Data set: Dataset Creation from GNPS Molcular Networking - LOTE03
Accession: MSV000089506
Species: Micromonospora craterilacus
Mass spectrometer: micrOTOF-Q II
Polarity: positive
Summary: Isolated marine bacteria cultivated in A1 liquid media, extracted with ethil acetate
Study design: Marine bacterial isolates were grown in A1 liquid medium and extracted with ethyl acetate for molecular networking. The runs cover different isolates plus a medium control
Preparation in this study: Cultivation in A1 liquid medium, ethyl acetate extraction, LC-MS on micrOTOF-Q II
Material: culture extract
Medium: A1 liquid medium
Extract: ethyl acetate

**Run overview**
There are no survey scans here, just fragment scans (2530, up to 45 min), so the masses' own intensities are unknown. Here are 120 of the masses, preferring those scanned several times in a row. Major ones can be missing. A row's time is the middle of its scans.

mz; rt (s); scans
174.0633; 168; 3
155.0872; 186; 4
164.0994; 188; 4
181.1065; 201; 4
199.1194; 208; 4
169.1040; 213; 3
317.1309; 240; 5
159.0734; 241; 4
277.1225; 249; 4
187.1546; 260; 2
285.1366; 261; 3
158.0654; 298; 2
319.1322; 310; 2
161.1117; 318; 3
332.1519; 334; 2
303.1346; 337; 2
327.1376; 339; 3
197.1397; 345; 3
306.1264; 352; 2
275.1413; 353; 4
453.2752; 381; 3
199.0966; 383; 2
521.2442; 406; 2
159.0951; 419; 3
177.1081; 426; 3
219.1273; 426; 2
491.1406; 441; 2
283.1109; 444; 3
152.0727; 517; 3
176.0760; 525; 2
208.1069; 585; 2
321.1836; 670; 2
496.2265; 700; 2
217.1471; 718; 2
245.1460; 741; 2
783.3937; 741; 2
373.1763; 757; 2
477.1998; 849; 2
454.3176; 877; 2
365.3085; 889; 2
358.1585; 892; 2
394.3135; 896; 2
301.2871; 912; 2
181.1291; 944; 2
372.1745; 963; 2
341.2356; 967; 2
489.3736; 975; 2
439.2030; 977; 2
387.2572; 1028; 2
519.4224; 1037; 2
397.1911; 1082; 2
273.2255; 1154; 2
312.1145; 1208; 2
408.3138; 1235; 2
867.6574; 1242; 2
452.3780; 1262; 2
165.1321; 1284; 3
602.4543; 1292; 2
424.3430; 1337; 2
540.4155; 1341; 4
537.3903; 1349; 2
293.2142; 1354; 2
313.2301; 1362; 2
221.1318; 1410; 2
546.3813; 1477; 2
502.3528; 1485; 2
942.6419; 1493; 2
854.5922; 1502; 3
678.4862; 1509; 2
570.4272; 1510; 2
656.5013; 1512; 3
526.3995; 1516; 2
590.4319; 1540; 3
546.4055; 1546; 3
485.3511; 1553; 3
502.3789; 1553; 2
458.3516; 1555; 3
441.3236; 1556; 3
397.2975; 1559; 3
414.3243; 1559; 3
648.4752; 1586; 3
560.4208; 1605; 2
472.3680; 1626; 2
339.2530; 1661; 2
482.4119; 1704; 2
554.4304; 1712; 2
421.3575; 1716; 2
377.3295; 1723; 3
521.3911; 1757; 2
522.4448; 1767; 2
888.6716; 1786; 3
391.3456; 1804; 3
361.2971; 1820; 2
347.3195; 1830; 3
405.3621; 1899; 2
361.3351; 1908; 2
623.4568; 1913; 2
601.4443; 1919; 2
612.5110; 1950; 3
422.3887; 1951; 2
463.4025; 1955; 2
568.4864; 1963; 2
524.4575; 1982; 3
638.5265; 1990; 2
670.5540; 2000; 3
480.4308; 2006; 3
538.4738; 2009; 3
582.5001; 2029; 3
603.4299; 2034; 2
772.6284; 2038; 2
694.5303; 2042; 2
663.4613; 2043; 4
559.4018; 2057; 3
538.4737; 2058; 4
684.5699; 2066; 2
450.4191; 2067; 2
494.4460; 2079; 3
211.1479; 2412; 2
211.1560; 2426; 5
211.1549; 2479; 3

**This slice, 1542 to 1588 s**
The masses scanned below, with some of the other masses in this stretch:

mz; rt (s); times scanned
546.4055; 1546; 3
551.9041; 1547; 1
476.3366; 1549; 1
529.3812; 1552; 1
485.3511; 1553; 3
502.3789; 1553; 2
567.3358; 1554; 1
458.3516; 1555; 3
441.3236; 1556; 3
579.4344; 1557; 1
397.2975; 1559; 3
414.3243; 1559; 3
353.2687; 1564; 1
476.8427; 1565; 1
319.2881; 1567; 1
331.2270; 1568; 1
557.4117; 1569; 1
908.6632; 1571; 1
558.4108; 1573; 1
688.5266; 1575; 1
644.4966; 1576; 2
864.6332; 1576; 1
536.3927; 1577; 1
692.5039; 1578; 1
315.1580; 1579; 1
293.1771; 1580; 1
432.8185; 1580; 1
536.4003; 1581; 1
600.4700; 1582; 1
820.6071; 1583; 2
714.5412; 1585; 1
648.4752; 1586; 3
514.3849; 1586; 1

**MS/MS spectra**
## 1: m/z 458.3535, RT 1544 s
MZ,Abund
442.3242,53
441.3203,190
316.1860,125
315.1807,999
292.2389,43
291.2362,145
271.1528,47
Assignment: Tentatively CCCCCCC(C)(C)c1ccc(OCCOCCOCCOCCOCCO)cc1 or a related isomer (C25H44O6, [M+NH4]+). Confidence 0.51.
Possible structures for C25H44O6 [M+NH4]+ (probability): CCCCCCC(C)(C)c1ccc(OCCOCCOCCOCCOCCO)cc1, p=0.42; CCCCCCCCCc1ccc(OCCOCCOCCOCCOCCO)cc1, p=0.06; CCCCCC(C)(CC)c1ccc(OCCOCCOCCOCCOCCO)cc1, p=0.04; something else, p=0.48

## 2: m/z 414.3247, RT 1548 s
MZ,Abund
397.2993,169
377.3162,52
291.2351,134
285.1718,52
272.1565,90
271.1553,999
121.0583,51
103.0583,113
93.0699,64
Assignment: Mass differences fit NH3 to 397.2993. Likely formula C23H40O5 ([M+NH4]+, ion C23H44NO5+). A better scan would help confirm this. Confidence 0.78.
Possible structures for C23H40O5 [M+NH4]+ (probability): CCCCCCC(C)(C)c1ccc(OCCOCCOCCOCCO)cc1, p=0.30; something else, p=0.70

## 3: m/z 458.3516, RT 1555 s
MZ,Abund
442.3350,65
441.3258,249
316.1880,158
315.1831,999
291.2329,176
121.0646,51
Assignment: Likely formula C25H44O6 ([M+NH4]+, ion C25H48NO6+). Confidence 0.92.
Possible structures for C25H44O6 [M+NH4]+ (probability): CCCCCCC(C)(C)c1ccc(OCCOCCOCCOCCOCCO)cc1, p=0.26; CCCCCCCCCc1ccc(OCCOCCOCCOCCOCCO)cc1, p=0.11; CCCCCC(C)(CC)c1ccc(OCCOCCOCCOCCOCCO)cc1, p=0.04; something else, p=0.59

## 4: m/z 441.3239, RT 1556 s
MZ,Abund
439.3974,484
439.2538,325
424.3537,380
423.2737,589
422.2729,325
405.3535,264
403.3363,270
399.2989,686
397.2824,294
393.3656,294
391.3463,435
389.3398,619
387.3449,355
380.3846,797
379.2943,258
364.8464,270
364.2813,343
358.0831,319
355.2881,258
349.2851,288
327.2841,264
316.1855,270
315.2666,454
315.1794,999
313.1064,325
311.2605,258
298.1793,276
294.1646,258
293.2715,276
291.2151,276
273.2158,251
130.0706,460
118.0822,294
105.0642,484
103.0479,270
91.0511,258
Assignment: This mass peaks at the same time as that of scan 1, and together they fit one molecule, C25H44O6, as [M+NH4]+ there and [M+H]+ here. The ion is then C25H45O6+.

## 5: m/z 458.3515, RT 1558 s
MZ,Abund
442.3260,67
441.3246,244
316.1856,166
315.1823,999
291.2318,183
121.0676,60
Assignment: Likely formula C25H44O6 ([M+NH4]+, ion C25H48NO6+). Confidence 0.93.
Possible structures for C25H44O6 [M+NH4]+ (probability): CCCCCCC(C)(C)c1ccc(OCCOCCOCCOCCOCCO)cc1, p=0.26; CCCCCCCCCc1ccc(OCCOCCOCCOCCOCCO)cc1, p=0.11; CCCCCC(C)(CC)c1ccc(OCCOCCOCCOCCOCCO)cc1, p=0.04; something else, p=0.59

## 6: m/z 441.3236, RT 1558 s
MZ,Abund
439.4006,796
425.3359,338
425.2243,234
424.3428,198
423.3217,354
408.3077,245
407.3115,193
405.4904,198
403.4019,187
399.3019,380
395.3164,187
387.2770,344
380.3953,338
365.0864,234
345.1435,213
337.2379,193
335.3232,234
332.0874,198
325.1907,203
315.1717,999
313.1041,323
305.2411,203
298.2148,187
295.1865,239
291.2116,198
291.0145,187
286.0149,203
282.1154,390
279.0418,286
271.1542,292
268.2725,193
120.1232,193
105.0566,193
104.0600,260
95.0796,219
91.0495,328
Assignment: This mass peaks at the same time as that of scan 1, and the two masses fit one molecule, C25H44O6, as [M+NH4]+ there and [M+H]+ here. The ion is then C25H45O6+.

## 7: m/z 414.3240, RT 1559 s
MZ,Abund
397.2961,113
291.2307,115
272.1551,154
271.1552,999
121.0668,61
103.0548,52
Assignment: Likely formula C23H40O5 ([M+NH4]+, ion C23H44NO5+). Confidence 0.93.
Possible structures for C23H40O5 [M+NH4]+ (probability): CCCCCCC(C)(C)c1ccc(OCCOCCOCCOCCO)cc1, p=0.49; nonoxynol 4, CCCCCCCCCc1ccc(OCCOCCOCCOCCO)cc1, p=0.11; something else, p=0.40

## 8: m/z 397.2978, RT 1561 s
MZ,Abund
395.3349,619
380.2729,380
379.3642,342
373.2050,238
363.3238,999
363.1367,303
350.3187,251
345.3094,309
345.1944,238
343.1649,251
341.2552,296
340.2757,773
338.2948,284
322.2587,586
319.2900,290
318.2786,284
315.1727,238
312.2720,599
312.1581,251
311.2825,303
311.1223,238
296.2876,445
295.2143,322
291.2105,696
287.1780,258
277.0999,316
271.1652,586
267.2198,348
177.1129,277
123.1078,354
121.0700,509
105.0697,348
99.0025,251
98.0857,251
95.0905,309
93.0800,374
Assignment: This mass peaks at the same time as that of scan 2, and together they fit one molecule, C23H40O5, as [M+NH4]+ there and [M+H]+ here. The ion is then C23H41O5+.

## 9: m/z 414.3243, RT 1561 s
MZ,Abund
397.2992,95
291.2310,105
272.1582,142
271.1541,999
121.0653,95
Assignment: Likely formula C23H40O5 ([M+NH4]+, ion C23H44NO5+). Confidence 0.92.
Possible structures for C23H40O5 [M+NH4]+ (probability): CCCCCCC(C)(C)c1ccc(OCCOCCOCCOCCO)cc1, p=0.49; nonoxynol 4, CCCCCCCCCc1ccc(OCCOCCOCCOCCO)cc1, p=0.11; something else, p=0.40

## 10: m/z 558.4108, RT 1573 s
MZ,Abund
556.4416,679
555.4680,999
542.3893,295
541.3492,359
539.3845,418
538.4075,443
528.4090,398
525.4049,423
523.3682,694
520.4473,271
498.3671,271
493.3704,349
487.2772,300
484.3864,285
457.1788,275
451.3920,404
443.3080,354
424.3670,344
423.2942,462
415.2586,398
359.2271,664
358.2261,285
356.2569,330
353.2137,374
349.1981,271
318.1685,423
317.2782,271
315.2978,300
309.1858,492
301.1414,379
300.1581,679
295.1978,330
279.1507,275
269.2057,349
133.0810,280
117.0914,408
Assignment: Mass differences fit HF to 538.4075, H2O + NH3 to 523.3682. Formula: undetermined. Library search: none.

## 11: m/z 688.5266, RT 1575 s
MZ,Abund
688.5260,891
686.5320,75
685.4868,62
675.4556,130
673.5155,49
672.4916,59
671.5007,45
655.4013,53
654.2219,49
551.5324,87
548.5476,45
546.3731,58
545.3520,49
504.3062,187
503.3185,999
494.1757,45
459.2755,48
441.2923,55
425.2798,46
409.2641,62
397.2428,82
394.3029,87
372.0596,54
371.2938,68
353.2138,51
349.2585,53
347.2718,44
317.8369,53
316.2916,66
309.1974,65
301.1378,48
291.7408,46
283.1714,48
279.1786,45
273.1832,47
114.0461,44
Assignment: Formula candidates: C38H75NO7P+ 0.19. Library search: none.

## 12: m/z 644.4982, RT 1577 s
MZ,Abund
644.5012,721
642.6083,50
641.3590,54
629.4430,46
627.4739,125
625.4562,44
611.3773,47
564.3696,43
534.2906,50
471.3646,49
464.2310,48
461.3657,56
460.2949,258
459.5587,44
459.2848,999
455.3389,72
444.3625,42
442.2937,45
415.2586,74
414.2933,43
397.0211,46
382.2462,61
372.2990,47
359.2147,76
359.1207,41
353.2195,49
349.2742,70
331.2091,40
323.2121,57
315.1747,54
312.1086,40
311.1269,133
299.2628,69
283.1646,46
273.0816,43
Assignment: Mass differences fit NH3 to 627.4739. Formula candidates: C38H66N3O5+ 0.13. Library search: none.

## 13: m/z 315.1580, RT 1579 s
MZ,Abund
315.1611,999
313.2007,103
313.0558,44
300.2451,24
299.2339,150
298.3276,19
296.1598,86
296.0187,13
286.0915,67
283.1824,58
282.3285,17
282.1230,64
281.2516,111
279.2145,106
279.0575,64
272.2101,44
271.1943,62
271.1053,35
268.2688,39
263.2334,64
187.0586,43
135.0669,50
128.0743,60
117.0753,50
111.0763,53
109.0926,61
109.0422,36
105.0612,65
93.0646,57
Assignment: The ion is C17H24NaO4+. Another ion of the same compound would help confirm this.

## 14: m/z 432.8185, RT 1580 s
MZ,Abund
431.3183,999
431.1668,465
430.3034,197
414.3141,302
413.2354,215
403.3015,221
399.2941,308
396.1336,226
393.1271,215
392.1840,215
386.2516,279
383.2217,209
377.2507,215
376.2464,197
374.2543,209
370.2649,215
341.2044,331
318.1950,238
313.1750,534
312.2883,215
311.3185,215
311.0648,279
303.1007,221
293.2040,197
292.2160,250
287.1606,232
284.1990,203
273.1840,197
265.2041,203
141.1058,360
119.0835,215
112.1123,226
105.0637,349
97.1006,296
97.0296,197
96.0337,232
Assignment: By mass alone: 112.1123 C7H14N+, 97.1006 C7H13+. Formula: undetermined. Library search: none.

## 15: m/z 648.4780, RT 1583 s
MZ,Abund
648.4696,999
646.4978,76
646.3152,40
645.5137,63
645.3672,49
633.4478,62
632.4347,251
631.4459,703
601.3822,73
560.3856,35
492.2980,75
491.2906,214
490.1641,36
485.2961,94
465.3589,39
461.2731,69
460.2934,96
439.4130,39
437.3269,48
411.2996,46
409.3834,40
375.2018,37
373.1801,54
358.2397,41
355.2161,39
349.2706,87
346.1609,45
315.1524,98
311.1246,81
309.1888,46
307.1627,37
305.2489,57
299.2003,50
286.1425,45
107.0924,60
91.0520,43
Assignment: Mass differences fit NH3 to 631.4459. Tentative composition C34H66NO10+. A better scan would help confirm this. Confidence 0.69.

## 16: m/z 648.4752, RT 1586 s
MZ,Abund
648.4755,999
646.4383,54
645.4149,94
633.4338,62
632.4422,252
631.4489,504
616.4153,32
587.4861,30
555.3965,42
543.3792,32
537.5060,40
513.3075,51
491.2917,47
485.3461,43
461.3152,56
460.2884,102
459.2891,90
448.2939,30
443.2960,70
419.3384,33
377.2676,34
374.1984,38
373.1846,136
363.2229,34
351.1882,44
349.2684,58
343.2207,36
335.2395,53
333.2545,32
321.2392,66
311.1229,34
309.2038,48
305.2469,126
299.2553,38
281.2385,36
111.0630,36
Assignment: Mass differences fit NH3 to 631.4489. Tentative composition C34H66NO10+. A better scan would help confirm this. Confidence 0.84.

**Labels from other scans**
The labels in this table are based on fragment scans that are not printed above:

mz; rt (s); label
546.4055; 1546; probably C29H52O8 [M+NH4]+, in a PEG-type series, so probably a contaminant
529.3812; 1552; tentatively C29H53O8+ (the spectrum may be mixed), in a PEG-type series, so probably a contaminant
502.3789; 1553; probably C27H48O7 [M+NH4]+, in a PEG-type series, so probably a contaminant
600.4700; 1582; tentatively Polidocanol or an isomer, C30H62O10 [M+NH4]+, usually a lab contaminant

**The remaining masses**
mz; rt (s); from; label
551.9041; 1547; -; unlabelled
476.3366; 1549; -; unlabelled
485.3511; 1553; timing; probably [M+H]+ of the molecule that gives 502.3789 (C27H48O7), in a PEG-type series, so probably a contaminant
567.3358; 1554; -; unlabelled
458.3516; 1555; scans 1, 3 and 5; tentatively CCCCCCC(C)(C)c1ccc(OCCOCCOCCOCCOCCO)cc1 or an isomer, C25H44O6 [M+NH4]+, usually a lab contaminant
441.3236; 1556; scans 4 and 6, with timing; probably [M+H]+ of the molecule that gives 458.3516 (tentatively CCCCCCC(C)(C)c1ccc(OCCOCCOCCOCCOCCO)cc1 or an isomer), usually a lab contaminant
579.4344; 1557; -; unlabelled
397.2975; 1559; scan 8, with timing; probably [M+H]+ of the molecule that gives 414.3243 (C23H40O5), in a PEG-type series, so probably a contaminant
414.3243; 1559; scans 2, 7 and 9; probably C23H40O5 [M+NH4]+, in a PEG-type series, so probably a contaminant
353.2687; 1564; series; likely an ethoxylated polymer, one of a series with steps of C2H4O
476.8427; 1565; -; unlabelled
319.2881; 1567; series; likely an ethoxylated polymer, one of a series with steps of C2H4O
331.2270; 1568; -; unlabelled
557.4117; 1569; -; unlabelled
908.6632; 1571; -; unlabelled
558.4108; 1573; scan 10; unlabelled
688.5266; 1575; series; likely an ethoxylated polymer, one of a series with steps of C2H4O
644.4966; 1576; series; likely an ethoxylated polymer, one of a series with steps of C2H4O
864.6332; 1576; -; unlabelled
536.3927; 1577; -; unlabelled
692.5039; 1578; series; likely an ethoxylated polymer, one of a series with steps of C2H4O
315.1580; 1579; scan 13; probably C17H24NaO4+
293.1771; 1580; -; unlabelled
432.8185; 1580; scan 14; unlabelled
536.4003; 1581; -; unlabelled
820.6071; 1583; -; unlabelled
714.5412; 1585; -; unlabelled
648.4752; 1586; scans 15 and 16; tentatively C34H66NO10+, in a PEG-type series, so probably a contaminant
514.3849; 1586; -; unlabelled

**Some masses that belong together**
- At 1553 s, 2 masses probably come from one molecule, C27H48O7, in a PEG-type series, so probably a contaminant: 502.3789 [M+NH4]+ and 485.3511 [M+H]+.
- At 1555 s, 2 masses probably come from one molecule, tentatively CCCCCCC(C)(C)c1ccc(OCCOCCOCCOCCOCCO)cc1 or an isomer (C25H44O6), usually a lab contaminant: 458.3516 [M+NH4]+ and 441.3236 [M+H]+.
- At 1559 s, 2 masses probably come from one molecule, C23H40O5, in a PEG-type series, so probably a contaminant: 414.3243 [M+NH4]+ and 397.2975 [M+H]+.